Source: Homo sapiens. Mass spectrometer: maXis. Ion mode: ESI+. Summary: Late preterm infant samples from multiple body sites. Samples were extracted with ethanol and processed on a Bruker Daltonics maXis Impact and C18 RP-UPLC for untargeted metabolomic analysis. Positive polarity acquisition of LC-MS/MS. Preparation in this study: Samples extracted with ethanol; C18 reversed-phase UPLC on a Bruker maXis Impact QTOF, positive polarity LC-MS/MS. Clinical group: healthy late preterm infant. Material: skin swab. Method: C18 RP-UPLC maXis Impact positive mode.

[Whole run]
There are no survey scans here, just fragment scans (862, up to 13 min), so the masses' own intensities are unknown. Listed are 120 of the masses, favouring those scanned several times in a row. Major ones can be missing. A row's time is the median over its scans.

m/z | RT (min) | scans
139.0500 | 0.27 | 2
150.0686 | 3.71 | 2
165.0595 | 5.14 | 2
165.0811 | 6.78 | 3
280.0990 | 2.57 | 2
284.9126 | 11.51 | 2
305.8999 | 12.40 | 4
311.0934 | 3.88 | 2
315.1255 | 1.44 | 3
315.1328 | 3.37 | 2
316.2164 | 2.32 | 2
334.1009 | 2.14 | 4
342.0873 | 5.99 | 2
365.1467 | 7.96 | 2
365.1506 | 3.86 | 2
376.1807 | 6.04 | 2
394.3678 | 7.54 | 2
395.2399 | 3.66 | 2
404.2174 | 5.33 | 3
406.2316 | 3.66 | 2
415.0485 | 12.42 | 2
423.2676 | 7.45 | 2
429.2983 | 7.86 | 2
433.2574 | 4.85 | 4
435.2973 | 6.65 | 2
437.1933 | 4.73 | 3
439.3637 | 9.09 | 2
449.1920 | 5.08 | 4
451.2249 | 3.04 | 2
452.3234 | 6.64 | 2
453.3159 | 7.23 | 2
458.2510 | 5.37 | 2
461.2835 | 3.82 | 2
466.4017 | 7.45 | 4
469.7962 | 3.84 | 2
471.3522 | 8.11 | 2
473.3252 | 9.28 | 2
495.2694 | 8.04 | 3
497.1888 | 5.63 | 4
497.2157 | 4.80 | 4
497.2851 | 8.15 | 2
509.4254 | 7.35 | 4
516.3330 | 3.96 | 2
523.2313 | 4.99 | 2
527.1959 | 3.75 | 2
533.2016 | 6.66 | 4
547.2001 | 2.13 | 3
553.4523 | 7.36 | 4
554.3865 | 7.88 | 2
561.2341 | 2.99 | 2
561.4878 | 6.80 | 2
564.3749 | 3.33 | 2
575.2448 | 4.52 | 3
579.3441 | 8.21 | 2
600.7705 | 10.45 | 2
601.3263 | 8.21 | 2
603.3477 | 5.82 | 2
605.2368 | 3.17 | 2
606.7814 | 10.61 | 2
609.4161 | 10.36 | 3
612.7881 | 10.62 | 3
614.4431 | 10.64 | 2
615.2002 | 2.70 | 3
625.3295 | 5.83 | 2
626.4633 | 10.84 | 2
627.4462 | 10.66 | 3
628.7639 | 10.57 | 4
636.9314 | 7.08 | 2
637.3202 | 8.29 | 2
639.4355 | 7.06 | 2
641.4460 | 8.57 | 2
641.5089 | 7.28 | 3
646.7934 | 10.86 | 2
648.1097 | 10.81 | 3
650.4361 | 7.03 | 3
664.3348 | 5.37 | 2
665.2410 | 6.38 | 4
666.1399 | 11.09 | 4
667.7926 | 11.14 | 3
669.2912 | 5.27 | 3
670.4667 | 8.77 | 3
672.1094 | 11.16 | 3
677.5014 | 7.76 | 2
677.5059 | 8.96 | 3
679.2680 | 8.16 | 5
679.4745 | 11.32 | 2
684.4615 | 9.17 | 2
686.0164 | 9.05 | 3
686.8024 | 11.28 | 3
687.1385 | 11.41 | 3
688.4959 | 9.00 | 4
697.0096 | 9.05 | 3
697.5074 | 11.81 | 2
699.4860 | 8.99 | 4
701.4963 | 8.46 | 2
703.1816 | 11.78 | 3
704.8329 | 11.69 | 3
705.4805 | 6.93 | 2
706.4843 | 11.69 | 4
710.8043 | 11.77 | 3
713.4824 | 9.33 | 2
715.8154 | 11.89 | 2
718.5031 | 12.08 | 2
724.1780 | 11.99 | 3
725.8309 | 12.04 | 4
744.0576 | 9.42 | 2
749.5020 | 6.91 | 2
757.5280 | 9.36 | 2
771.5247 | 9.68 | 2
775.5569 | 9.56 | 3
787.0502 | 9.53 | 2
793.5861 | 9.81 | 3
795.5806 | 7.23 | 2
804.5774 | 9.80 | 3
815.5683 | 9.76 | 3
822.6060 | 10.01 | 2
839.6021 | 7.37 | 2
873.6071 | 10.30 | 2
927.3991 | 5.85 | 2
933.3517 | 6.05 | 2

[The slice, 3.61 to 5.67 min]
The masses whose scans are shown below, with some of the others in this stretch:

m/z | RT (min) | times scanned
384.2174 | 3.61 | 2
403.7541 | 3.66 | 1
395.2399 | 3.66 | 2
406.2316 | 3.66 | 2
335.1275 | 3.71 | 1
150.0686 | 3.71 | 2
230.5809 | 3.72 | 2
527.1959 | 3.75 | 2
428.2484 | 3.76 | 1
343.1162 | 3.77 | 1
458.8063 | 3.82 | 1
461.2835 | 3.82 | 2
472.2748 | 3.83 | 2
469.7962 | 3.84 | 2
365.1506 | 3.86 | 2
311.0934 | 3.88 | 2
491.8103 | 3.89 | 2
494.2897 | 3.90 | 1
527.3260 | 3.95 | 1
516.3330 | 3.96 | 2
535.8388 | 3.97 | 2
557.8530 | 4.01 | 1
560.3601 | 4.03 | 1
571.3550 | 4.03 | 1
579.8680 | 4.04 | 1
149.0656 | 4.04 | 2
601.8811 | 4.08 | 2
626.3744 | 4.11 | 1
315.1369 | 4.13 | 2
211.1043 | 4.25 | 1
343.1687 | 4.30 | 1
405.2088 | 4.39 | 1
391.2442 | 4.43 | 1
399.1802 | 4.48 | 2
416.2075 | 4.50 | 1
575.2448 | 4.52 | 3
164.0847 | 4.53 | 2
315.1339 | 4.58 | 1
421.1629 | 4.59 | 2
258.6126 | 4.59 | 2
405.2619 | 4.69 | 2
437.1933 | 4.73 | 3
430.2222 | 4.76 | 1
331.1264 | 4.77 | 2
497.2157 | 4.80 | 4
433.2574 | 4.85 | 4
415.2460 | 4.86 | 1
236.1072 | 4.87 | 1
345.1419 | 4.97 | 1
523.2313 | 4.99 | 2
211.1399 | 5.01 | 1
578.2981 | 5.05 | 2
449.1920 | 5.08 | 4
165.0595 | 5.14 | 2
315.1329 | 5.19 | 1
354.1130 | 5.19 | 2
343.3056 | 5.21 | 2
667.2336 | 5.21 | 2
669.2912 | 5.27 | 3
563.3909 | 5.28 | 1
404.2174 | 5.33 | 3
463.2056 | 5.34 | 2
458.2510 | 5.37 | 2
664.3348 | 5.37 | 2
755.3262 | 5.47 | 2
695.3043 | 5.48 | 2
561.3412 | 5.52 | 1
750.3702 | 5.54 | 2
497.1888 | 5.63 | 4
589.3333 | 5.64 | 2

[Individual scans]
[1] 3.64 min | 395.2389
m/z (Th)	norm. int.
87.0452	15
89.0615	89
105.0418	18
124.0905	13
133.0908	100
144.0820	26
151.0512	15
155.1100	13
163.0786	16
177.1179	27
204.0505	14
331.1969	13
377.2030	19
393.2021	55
Low-mass fragments fit 89.0615 C4H9O2+, 87.0452 C4H7O2+. Commonly read as 89.0615 (polyethylene glycol unit), though other structures fit. No formula scored well. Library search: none.

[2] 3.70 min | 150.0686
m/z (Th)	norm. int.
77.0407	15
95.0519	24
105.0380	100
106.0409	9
Ranked ion formulas (unconfirmed): C4H12N3OS+, score 0.08. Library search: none.

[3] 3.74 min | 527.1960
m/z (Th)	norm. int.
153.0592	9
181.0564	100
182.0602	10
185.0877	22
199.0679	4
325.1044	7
Ranked ion formulas (unconfirmed): C25H37O8P2+, score 0.18. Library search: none.

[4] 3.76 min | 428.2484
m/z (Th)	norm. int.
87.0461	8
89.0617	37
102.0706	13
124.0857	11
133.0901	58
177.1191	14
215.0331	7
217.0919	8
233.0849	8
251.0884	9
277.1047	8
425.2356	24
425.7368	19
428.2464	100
Low-mass fragments fit 89.0617 C4H9O2+, 87.0461 C4H7O2+. Commonly read as 89.0617 (polyethylene glycol unit), though other structures fit. No formula scored well. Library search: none.

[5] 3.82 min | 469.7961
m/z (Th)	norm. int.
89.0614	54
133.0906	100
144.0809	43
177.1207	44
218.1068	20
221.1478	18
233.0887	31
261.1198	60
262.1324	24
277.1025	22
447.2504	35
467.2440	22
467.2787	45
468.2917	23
Low-mass fragments fit 89.0614 C4H9O2+. Commonly read as 89.0614 (polyethylene glycol unit), though other structures fit. No formula scored well. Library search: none.

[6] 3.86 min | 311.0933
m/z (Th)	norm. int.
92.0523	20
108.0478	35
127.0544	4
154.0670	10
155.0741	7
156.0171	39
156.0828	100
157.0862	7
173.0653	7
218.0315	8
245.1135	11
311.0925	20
No formula scored well. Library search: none.

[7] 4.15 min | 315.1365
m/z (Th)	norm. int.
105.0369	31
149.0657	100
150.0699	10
Ion formula probably C16H24ClO4+. This ion alone may not settle the call. Some main peaks are unassigned, so the spectrum may be mixed.

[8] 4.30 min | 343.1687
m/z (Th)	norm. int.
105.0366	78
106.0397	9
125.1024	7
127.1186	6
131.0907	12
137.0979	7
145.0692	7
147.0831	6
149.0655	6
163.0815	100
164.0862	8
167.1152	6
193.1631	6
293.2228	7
Low-mass fragments fit 137.0979 C9H13O+. No formula scored well. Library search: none.

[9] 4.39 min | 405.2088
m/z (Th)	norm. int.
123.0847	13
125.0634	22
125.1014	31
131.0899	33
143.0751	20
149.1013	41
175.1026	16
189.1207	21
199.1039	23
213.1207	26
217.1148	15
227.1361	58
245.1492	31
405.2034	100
No formula scored well. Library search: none.

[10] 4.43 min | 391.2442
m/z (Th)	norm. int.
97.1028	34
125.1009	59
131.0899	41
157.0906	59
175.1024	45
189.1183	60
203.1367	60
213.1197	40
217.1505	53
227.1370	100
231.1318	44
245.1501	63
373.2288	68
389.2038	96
Ion formula probably C21H36NaO5+. This ion alone may not settle the call. Some main peaks are unassigned, so the spectrum may be mixed.

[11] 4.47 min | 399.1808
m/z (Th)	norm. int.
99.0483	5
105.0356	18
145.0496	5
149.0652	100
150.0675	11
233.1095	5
Ion formula probably C23H27O6+. A better scan would help confirm this. Some main peaks are unassigned, so the spectrum may be mixed.

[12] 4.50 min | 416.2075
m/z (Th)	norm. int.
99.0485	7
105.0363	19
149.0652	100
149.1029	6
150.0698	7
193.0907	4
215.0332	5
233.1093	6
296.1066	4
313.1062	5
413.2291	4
Ion formula probably C23H30NO6+. This ion alone may not settle the call. Some main peaks are unassigned, so the spectrum may be mixed.

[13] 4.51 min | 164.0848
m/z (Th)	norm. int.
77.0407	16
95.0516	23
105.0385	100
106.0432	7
Ranked ion formulas (unconfirmed): C5H14N3OS+, score 0.30. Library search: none.

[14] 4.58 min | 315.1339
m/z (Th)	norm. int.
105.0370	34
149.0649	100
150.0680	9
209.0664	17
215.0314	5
Ion formula probably C17H19N2O4+. A better scan would help confirm this. Some main peaks are unassigned, so the spectrum may be mixed.

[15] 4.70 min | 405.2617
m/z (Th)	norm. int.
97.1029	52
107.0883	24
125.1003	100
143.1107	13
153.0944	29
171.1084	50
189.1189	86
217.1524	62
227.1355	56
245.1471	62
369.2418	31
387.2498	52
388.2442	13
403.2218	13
Ion formula probably C24H37O5+. A better scan would help confirm this. Some main peaks are unassigned, so the spectrum may be mixed.

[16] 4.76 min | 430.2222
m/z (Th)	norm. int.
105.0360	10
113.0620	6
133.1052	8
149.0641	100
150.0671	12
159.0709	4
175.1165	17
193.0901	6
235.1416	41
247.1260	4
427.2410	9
Ranked ion formulas (unconfirmed): C21H36NO6S+, score 0.09. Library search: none.

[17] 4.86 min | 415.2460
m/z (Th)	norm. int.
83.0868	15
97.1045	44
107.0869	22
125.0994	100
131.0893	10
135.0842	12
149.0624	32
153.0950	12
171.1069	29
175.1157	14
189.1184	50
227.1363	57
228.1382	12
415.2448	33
Ion formula probably C23H36NaO5+. This ion alone may not settle the call. Some main peaks are unassigned, so the spectrum may be mixed.

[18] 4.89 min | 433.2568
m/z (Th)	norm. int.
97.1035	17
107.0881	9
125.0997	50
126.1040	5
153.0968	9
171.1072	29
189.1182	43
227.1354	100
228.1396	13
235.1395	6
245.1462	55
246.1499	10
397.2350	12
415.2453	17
Mass differences fit H2O to 415.2453, 2 H2O to 397.2350. No formula scored well. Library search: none.

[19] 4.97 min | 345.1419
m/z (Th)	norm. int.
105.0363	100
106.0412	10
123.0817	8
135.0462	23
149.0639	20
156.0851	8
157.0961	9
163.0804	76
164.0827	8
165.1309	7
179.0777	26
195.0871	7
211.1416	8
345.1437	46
No formula scored well. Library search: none.

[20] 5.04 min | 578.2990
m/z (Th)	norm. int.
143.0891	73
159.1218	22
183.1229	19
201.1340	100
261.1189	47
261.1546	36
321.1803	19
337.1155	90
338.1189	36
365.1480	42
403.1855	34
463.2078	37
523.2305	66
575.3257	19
Ranked ion formulas (unconfirmed): C27H48NO10S+, score 0.10. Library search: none.

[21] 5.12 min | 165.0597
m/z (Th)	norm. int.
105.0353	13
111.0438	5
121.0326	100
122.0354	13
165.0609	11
Ranked ion formulas (unconfirmed): C6H13O3S+, score 0.14. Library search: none.

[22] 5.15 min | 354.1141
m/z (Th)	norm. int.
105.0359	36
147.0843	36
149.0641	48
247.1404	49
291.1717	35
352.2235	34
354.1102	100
Likely metal adduct ion. A better scan would help confirm this.

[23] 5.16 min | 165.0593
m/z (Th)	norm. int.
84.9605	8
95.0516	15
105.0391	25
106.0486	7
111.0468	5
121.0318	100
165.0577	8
Mass differences fit C2H4O2 to 105.0391. No formula scored well. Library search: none.

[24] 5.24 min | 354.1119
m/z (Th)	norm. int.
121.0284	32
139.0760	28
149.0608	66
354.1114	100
Likely metal adduct ion. A better scan would help confirm this.

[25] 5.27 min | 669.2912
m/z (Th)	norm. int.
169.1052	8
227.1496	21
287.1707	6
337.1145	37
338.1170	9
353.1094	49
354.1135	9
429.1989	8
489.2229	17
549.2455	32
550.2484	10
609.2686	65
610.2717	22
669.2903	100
Mass differences fit C2H4O2 to 609.2686, C6H12O6 to 489.2229. No formula scored well. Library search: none.

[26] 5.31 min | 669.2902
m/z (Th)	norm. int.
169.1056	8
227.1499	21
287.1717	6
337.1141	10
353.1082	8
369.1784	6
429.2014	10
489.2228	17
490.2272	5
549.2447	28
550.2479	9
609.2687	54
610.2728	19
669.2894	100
Mass differences fit C2H4O2 to 609.2687, C6H12O6 to 489.2228. No formula scored well. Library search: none.

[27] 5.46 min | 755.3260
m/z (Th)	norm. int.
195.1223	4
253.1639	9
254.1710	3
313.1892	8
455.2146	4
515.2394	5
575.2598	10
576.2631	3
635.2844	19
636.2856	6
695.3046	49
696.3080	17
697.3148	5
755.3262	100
Mass differences fit C2H4O2 to 695.3046, C6H12O6 to 575.2598. No formula scored well. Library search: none.

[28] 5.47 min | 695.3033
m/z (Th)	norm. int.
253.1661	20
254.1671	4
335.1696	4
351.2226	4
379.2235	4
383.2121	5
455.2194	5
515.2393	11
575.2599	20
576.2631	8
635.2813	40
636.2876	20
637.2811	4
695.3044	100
Mass differences fit C2H4O2 to 635.2813, C6H12O6 to 515.2393. No formula scored well. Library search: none.

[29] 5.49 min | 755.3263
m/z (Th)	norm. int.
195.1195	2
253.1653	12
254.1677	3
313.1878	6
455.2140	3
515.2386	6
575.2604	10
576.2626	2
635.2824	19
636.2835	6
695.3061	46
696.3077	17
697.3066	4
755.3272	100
Mass differences fit C2H4O2 to 695.3061, C6H12O6 to 575.2604. No formula scored well. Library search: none.

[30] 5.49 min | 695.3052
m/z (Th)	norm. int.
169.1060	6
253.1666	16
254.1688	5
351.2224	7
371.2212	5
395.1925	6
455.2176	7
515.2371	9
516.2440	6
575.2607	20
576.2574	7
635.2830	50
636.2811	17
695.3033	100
Mass differences fit C2H4O2 to 635.2830, C6H12O6 to 515.2371. No formula scored well. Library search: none.

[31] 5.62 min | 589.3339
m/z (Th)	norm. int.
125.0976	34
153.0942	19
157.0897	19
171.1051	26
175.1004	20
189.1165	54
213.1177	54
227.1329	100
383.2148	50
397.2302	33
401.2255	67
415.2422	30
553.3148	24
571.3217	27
Mass differences fit H2O to 571.3217, 2 H2O to 553.3148. Ranked ion formulas (unconfirmed): C38H42FN4O+, score 0.10. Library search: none.

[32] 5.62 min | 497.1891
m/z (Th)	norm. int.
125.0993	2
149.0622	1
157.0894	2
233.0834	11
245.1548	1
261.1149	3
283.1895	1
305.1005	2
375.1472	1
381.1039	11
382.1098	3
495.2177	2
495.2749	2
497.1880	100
No formula scored well. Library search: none.

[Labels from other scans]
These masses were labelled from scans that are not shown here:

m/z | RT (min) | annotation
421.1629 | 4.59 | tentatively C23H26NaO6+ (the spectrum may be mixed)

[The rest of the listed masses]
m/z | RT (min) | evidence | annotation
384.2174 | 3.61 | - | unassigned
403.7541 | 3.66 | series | likely an ethoxylated polymer, one of a series with steps of C2H4O
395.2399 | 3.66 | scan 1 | unassigned
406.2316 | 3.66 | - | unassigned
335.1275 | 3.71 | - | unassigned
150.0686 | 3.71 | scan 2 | unassigned
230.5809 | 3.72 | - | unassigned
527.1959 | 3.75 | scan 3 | unassigned
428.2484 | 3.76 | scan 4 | unassigned
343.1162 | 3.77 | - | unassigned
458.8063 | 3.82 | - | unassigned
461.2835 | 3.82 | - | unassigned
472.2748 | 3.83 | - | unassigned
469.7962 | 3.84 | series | likely an ethoxylated polymer, one of a series with steps of C2H4O
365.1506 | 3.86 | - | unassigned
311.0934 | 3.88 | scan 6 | unassigned
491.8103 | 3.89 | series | likely an ethoxylated polymer, one of a series with steps of C2H4O
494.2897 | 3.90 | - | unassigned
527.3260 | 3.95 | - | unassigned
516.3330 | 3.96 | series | likely an ethoxylated polymer, one of a series with steps of C2H4O
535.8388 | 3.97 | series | likely an ethoxylated polymer, one of a series with steps of C2H4O
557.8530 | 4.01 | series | likely an ethoxylated polymer, one of a series with steps of C2H4O
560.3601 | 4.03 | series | likely an ethoxylated polymer, one of a series with steps of C2H4O
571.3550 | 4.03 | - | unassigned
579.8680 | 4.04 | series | likely an ethoxylated polymer, one of a series with steps of C2H4O
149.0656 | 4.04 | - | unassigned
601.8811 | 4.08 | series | likely an ethoxylated polymer, one of a series with steps of C2H4O
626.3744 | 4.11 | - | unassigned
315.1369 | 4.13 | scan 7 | tentatively C16H24ClO4+ (the spectrum may be mixed)
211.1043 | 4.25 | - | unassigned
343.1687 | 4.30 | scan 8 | unassigned
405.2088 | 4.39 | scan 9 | unassigned
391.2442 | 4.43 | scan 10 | tentatively C21H36NaO5+ (the spectrum may be mixed)
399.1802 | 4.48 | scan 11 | tentatively C23H27O6+ (the spectrum may be mixed)
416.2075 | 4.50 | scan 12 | tentatively C23H30NO6+ (the spectrum may be mixed)
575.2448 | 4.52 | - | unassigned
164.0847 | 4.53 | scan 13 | unassigned
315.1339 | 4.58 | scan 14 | tentatively C17H19N2O4+ (the spectrum may be mixed)
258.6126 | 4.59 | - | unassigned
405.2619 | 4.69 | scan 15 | tentatively C24H37O5+ (the spectrum may be mixed)
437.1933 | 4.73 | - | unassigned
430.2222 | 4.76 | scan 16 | unassigned
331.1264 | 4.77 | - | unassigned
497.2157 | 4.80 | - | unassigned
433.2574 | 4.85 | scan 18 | unassigned
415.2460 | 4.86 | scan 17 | tentatively C23H36NaO5+ (the spectrum may be mixed)
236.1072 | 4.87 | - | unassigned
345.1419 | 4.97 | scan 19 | unassigned
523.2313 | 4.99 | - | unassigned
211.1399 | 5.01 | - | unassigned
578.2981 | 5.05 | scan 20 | unassigned
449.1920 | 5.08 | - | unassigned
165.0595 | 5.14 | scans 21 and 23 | unassigned
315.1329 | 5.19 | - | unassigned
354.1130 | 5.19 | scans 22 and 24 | probably a metal adduct ion
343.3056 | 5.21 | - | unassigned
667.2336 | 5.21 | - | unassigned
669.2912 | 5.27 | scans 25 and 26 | unassigned
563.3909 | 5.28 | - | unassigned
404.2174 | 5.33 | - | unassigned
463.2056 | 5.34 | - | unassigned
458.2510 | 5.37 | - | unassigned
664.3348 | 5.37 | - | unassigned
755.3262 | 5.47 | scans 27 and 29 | unassigned
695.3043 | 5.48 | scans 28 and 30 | unassigned
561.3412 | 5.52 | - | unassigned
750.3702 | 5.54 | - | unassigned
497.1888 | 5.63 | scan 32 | unassigned
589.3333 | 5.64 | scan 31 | unassigned